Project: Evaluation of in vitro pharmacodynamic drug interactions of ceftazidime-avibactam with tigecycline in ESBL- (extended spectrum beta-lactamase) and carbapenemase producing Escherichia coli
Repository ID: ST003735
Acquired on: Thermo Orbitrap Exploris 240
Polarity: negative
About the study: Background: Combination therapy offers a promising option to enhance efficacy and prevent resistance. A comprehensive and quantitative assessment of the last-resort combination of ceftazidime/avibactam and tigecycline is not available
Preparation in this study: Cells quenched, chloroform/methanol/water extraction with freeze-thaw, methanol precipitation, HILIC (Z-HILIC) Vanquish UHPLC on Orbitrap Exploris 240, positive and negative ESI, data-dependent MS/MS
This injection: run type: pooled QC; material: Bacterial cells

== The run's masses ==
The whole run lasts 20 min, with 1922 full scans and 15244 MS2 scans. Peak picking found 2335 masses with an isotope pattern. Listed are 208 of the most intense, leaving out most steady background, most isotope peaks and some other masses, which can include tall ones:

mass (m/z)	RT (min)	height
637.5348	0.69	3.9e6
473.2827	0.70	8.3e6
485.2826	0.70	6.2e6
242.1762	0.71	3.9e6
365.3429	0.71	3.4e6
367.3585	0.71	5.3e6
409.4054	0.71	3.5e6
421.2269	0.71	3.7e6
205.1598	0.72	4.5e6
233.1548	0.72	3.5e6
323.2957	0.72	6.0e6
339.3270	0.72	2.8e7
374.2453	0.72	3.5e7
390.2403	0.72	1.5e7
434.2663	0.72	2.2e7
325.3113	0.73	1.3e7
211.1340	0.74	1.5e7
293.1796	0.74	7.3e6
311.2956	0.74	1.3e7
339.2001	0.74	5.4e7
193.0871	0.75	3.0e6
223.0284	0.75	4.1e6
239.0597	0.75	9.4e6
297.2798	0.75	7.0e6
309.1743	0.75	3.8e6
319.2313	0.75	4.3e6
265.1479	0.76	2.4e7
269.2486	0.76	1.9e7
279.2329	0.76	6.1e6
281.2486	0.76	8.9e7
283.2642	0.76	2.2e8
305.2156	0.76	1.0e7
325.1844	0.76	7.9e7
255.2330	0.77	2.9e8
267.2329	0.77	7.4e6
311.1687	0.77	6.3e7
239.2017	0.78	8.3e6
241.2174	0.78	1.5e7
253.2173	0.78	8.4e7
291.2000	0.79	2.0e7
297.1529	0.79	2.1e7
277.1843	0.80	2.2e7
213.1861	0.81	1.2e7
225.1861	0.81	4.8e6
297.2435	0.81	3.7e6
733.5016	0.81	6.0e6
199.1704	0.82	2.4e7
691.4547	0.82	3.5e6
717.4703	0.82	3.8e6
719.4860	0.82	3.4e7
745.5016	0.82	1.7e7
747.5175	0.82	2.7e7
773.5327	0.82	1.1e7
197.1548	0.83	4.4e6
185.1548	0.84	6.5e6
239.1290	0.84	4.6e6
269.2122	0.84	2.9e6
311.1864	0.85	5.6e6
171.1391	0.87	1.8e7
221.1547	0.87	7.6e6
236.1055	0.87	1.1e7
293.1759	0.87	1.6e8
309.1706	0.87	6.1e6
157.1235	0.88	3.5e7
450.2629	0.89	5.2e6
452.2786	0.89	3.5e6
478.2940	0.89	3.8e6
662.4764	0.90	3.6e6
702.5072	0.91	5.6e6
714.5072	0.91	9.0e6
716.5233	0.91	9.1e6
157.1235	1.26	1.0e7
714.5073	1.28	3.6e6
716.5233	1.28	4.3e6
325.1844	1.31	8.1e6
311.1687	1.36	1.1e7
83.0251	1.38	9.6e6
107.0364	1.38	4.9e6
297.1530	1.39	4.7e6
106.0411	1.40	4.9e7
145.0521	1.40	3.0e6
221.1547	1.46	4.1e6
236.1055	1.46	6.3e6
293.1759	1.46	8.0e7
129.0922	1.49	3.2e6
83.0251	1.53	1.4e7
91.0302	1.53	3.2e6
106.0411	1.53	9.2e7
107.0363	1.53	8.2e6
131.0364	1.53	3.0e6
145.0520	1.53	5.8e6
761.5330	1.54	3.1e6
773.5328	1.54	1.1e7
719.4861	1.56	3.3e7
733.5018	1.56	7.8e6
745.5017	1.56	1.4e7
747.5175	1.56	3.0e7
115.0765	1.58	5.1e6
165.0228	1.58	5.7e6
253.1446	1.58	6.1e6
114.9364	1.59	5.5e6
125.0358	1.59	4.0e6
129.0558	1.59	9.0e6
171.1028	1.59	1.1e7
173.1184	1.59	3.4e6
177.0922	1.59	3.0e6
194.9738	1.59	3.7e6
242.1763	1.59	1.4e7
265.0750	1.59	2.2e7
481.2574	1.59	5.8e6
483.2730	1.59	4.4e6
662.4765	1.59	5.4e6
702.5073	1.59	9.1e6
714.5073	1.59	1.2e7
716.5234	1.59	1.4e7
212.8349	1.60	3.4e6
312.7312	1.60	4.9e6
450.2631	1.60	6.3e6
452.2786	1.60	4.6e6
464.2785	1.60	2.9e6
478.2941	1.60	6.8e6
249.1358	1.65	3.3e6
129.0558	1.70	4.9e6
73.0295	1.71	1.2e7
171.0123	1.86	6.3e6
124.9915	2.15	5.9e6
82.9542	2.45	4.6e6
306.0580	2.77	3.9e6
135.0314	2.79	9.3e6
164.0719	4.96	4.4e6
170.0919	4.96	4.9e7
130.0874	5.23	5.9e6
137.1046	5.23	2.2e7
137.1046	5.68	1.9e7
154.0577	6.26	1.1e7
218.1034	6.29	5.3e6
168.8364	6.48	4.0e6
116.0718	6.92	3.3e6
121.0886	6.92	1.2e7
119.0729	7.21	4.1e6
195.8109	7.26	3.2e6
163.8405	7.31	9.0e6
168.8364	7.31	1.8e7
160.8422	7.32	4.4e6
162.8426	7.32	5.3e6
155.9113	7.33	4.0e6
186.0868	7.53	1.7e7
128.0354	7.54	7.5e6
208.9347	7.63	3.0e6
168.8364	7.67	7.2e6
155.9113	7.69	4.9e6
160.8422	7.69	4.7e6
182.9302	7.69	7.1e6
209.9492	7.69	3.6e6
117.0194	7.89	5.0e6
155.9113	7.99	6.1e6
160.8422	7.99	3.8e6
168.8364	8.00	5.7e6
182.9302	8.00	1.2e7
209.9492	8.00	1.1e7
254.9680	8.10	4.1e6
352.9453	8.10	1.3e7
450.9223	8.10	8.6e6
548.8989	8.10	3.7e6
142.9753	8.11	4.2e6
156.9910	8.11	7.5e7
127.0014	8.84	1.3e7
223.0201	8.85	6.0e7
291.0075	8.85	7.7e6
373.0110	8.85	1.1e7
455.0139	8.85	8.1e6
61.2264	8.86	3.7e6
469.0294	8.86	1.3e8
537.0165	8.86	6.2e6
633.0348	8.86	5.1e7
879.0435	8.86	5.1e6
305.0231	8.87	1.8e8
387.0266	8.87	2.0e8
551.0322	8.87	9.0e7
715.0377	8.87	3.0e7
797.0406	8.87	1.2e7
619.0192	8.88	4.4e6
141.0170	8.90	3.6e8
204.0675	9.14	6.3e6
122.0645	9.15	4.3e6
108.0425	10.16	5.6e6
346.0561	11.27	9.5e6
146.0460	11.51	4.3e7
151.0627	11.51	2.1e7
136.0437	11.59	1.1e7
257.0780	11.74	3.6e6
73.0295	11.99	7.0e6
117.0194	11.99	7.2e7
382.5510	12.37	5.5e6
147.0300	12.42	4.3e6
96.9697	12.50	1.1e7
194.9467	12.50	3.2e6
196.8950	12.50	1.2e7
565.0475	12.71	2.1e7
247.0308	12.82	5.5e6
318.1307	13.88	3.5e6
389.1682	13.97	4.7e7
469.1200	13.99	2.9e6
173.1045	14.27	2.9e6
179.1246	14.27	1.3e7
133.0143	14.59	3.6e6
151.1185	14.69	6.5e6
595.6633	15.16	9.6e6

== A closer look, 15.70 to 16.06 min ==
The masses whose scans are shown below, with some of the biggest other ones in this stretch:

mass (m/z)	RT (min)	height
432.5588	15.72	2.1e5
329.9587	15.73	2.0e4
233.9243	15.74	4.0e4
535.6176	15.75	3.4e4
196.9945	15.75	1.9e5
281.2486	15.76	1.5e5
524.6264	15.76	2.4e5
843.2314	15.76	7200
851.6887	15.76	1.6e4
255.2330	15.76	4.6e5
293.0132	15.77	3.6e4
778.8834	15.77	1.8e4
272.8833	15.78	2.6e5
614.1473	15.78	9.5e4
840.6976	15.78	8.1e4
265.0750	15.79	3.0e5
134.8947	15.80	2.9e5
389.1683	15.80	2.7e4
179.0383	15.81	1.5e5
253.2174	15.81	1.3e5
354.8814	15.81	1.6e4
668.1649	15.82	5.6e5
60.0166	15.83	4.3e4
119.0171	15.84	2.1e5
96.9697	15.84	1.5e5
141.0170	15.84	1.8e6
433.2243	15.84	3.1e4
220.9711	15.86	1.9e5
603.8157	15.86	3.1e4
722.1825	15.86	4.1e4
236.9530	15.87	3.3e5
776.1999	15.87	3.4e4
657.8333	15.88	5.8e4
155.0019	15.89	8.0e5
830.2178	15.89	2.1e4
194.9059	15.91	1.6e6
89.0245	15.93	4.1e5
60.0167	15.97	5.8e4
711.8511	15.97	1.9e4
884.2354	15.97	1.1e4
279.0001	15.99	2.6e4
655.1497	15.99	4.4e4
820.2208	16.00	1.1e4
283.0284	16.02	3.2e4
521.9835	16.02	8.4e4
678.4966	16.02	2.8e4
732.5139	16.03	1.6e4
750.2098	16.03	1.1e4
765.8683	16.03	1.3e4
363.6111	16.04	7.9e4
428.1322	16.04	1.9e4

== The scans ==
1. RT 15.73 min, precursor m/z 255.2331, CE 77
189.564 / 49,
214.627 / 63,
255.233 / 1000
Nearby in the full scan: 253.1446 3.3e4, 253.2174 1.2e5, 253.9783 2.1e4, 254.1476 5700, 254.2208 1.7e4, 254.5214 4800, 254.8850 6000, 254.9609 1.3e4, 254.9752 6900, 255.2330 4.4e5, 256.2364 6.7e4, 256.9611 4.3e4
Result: Composition C16H31O2-; not identified further. A better scan would help confirm this.

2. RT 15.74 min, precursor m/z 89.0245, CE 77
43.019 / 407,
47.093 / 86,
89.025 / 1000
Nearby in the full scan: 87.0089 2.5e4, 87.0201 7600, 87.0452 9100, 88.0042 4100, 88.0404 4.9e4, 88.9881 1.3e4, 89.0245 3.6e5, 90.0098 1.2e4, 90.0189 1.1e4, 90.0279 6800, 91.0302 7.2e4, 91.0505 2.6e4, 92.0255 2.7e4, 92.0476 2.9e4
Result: Composition C3H5O3-; not identified further. A better scan would help confirm this. (p = 0.98).
Peaks: m/z 89.025 precursor; m/z 43.019 C2H3O- (CH2O2 lost)

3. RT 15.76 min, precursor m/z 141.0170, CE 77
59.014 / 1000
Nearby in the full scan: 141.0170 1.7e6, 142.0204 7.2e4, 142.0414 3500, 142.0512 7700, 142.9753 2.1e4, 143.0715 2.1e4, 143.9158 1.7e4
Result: Best ion formula, uncertain: C4H6NaO4-. This ion alone may not settle the call. (p = 0.86).
Peaks: m/z 59.014 C2H3O2- (C2H3NaO2 lost)

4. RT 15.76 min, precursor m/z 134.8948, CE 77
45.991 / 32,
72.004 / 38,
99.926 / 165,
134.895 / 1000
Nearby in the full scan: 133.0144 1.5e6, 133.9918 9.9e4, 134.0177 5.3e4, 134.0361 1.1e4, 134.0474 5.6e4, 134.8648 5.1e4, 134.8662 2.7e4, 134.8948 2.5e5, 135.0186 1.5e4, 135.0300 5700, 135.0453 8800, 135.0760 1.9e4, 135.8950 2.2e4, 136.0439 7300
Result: Likely inorganic or metal-containing ion. A better scan would help confirm this. (p = 0.78)

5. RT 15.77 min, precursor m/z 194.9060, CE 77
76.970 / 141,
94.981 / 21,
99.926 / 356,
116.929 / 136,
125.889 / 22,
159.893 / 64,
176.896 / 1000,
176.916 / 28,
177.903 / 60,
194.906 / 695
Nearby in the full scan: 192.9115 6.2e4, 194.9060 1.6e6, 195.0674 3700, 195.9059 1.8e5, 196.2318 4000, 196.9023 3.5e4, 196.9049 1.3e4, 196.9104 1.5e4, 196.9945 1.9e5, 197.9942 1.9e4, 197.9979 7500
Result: Likely inorganic or metal-containing ion. (p = 0.80)

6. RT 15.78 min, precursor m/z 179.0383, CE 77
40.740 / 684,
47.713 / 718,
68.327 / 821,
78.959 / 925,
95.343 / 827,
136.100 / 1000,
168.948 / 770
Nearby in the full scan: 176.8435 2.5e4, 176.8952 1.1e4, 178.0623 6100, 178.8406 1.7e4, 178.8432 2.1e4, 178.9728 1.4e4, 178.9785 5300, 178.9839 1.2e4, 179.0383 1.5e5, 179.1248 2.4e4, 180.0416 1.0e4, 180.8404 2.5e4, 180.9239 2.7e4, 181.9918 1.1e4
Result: Likely inorganic or metal-containing ion. A better scan would help confirm this. (p = 0.78)

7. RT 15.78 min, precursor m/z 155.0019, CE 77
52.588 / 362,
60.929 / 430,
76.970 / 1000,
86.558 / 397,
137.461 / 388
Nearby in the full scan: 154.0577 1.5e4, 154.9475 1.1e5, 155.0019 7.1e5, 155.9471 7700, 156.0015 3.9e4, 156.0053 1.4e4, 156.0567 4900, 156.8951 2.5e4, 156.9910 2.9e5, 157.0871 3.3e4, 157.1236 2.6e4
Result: Best ion formula, uncertain: C3H7O5S-. A better scan would help confirm this.

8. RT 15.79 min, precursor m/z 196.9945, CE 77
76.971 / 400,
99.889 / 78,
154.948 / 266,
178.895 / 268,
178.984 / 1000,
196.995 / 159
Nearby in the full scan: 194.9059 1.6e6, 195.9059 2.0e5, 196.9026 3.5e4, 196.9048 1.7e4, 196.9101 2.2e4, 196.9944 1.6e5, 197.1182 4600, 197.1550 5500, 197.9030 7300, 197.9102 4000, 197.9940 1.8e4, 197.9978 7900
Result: Likely inorganic or metal-containing ion. (p = 0.80)

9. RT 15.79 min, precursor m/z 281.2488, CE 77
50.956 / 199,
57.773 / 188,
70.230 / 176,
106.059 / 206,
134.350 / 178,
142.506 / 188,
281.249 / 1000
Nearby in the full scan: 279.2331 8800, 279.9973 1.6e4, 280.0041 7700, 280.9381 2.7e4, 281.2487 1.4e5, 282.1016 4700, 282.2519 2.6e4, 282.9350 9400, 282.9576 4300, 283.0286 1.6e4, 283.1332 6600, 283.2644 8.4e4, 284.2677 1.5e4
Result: Best ion formula, uncertain: C18H33O2-. A better scan would help confirm this. Some main peaks are unassigned, so the spectrum may be mixed.

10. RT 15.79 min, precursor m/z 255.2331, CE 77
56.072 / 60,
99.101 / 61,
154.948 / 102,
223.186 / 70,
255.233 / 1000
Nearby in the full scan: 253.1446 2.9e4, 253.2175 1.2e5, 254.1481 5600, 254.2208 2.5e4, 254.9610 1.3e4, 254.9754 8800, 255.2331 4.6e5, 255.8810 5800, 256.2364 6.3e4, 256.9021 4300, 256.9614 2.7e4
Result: Composition C16H31O2-; not identified further.

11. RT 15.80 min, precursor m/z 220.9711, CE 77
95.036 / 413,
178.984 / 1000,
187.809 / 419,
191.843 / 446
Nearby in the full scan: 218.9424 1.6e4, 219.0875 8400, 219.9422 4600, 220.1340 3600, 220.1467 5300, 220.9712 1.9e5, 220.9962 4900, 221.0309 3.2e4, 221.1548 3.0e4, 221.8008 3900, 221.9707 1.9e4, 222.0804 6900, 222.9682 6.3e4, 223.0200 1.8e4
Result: Likely inorganic or metal-containing ion. (p = 0.65)

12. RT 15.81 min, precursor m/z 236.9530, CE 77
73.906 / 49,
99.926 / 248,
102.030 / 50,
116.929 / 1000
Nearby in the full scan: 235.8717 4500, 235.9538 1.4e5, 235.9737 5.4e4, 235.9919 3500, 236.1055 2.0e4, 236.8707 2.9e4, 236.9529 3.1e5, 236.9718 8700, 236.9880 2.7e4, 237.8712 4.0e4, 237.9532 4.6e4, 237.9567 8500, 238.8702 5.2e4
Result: Likely inorganic or metal-containing ion. (p = 0.65)

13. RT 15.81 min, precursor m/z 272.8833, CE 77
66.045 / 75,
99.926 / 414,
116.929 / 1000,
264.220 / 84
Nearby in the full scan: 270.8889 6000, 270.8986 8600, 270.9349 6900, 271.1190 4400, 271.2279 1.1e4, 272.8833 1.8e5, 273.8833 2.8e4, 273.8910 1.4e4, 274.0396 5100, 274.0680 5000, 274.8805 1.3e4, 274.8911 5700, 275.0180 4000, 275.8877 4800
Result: Likely inorganic or metal-containing ion. (p = 0.65)

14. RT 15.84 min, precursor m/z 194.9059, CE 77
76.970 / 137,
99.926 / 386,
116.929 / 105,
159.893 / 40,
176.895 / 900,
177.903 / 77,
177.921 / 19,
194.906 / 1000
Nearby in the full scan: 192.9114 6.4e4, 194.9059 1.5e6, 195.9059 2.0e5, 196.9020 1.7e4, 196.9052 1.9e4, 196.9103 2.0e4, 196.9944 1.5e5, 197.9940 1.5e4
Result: Likely inorganic or metal-containing ion. (p = 0.80)

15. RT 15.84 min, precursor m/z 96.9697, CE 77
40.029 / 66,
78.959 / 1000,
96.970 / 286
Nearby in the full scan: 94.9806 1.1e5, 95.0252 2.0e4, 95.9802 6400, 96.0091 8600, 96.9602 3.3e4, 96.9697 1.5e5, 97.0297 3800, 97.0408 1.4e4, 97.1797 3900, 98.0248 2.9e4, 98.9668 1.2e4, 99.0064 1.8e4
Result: Best ion formula, uncertain: CH2ClO3-. A better scan would help confirm this. (p = 0.85).
Structure candidates for CH3ClO3 [M-H]-, most likely first: chloromethanetriol, OC(O)(O)Cl (0.19); not listed (0.81)
Peaks: m/z 96.970 precursor; m/z 78.959 CClO2- (H2O lost)

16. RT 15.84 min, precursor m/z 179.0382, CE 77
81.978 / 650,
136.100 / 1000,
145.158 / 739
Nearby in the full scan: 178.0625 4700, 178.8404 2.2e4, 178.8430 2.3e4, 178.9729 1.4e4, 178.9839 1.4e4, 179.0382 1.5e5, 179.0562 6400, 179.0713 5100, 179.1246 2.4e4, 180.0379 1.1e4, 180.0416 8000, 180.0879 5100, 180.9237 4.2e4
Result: Likely inorganic or metal-containing ion. A better scan would help confirm this. (p = 0.78)

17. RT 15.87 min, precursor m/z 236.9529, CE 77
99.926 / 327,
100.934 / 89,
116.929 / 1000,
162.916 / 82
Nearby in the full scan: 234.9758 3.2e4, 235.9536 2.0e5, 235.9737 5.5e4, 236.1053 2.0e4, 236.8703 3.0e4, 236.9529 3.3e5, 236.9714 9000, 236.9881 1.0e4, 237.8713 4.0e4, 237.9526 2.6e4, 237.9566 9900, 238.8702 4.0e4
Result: Likely inorganic or metal-containing ion. A better scan would help confirm this. (p = 0.78)

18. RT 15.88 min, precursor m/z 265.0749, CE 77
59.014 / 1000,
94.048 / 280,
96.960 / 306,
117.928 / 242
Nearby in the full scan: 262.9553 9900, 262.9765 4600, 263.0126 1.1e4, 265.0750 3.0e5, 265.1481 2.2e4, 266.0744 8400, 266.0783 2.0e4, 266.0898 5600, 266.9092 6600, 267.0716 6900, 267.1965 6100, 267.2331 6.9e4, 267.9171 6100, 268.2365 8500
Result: C10H17O6S-; most likely C10H18O6S as [M-H]-. No structure assigned. A better scan would help confirm this. (p = 0.77).
Peaks: m/z 96.960 HO4S-; m/z 59.014 C2H3O2-

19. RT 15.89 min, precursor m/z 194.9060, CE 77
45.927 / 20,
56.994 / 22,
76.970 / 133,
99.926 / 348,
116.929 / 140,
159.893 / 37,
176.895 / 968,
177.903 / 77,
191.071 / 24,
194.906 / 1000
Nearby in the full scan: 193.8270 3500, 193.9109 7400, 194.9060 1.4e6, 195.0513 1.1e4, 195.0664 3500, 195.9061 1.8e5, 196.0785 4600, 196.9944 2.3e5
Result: Likely inorganic or metal-containing ion. (p = 0.80)

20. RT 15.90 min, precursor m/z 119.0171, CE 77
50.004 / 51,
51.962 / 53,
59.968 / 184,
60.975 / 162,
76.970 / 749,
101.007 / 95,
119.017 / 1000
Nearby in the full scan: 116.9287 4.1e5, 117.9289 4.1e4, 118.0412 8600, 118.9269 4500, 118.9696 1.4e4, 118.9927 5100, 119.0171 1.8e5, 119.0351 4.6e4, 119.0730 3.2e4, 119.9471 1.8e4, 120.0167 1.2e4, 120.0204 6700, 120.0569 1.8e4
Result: Best ion formula, uncertain: C4H7O2S-. (p = 0.51). Class: Sulfonyls.
Peaks: m/z 119.017 precursor; m/z 101.007 C4H5OS- (H2O lost); m/z 76.970 CHO2S- (C3H6 lost); m/z 60.975 CHOS- (C3H6O lost)

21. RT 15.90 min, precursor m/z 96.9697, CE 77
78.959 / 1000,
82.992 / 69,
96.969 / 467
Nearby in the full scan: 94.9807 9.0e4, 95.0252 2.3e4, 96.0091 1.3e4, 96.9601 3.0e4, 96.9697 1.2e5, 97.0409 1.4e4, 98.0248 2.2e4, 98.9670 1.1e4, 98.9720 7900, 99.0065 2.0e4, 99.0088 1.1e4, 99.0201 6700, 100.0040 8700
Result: Best ion formula, uncertain: CH2ClO3-. A better scan would help confirm this. (p = 0.88).
Structure candidates for CH3ClO3 [M-H]-, most likely first: chloromethanetriol, OC(O)(O)Cl (0.22); not listed (0.78)
Peaks: m/z 78.959 CClO2- (H2O lost)

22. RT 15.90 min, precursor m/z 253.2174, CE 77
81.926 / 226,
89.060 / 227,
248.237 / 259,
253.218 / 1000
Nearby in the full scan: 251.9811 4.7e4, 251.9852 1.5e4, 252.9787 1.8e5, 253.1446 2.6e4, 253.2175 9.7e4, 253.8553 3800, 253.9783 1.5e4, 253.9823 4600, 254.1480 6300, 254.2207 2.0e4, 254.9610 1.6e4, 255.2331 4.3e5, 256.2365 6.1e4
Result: Best ion formula, uncertain: C16H29O2-. The spectrum may be mixed.

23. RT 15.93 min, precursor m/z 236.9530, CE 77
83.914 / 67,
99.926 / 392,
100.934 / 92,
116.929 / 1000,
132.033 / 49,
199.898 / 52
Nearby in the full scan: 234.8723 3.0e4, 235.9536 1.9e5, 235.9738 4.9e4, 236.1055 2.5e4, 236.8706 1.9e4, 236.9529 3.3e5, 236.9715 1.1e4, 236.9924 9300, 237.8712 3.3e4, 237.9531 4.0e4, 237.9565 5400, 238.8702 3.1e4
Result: Likely inorganic or metal-containing ion. A better scan would help confirm this. (p = 0.78)

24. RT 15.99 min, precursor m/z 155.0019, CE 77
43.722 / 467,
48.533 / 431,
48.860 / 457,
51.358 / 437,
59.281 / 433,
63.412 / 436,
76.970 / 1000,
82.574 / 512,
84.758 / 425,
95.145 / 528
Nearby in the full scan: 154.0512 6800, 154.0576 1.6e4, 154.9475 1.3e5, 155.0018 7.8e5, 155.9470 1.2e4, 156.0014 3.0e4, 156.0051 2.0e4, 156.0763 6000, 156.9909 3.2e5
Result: Best ion formula, uncertain: C3H7O5S-. A better scan would help confirm this.

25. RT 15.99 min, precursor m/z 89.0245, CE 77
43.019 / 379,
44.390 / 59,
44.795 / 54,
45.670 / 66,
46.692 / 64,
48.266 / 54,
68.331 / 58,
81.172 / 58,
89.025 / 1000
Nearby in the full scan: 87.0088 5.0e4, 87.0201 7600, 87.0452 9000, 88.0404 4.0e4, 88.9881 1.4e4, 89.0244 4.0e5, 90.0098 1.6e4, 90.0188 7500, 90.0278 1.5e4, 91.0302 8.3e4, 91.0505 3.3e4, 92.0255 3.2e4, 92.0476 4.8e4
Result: Composition C3H5O3-; not identified further. A better scan would help confirm this.

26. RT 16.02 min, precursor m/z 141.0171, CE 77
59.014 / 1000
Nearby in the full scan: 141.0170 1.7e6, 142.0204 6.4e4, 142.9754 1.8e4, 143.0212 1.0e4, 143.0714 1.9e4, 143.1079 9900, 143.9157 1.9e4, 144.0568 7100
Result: Best ion formula, uncertain: C4H6NaO4-. This ion alone may not settle the call. (p = 0.90).
Peaks: m/z 59.014 C2H3O2- (C2H3NaO2 lost)

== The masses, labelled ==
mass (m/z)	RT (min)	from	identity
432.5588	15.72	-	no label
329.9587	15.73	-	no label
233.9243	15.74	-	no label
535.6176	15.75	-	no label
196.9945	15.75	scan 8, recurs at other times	probably an inorganic or metal-containing ion (perhaps background, or a peak's tail)
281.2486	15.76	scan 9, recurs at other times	tentatively C18H33O2- (the spectrum may be mixed) (perhaps background, or a peak's tail)
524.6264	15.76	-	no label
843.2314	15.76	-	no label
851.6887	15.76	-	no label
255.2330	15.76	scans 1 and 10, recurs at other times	probably C16H31O2- (perhaps background, or a peak's tail)
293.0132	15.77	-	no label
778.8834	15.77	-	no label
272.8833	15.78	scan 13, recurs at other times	probably an inorganic or metal-containing ion (perhaps background, or a peak's tail)
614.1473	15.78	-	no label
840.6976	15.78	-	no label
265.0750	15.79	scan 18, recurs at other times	probably C10H18O6S [M-H]- (perhaps background, or a peak's tail)
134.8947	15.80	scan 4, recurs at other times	probably an inorganic or metal-containing ion (perhaps background, or a peak's tail)
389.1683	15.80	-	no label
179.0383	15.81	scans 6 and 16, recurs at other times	probably an inorganic or metal-containing ion (perhaps background, or a peak's tail)
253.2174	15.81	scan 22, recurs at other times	tentatively C16H29O2- (the spectrum may be mixed) (perhaps background, or a peak's tail)
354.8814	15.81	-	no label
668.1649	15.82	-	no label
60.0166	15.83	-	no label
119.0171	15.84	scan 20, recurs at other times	tentatively C4H7O2S- (perhaps background, or a peak's tail)
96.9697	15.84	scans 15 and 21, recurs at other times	tentatively CH2ClO3- (perhaps background, or a peak's tail)
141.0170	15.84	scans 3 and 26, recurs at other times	tentatively C4H6NaO4- (perhaps background, or a peak's tail)
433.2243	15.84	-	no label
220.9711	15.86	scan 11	probably an inorganic or metal-containing ion
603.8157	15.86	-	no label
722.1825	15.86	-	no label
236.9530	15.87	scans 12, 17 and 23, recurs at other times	probably an inorganic or metal-containing ion (perhaps background, or a peak's tail)
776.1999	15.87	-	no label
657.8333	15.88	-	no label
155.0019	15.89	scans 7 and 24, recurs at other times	tentatively C3H7O5S- (perhaps background, or a peak's tail)
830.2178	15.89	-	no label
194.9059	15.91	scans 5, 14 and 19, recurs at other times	probably an inorganic or metal-containing ion (perhaps background, or a peak's tail)
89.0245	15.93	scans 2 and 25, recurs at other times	probably C3H5O3- (perhaps background, or a peak's tail)
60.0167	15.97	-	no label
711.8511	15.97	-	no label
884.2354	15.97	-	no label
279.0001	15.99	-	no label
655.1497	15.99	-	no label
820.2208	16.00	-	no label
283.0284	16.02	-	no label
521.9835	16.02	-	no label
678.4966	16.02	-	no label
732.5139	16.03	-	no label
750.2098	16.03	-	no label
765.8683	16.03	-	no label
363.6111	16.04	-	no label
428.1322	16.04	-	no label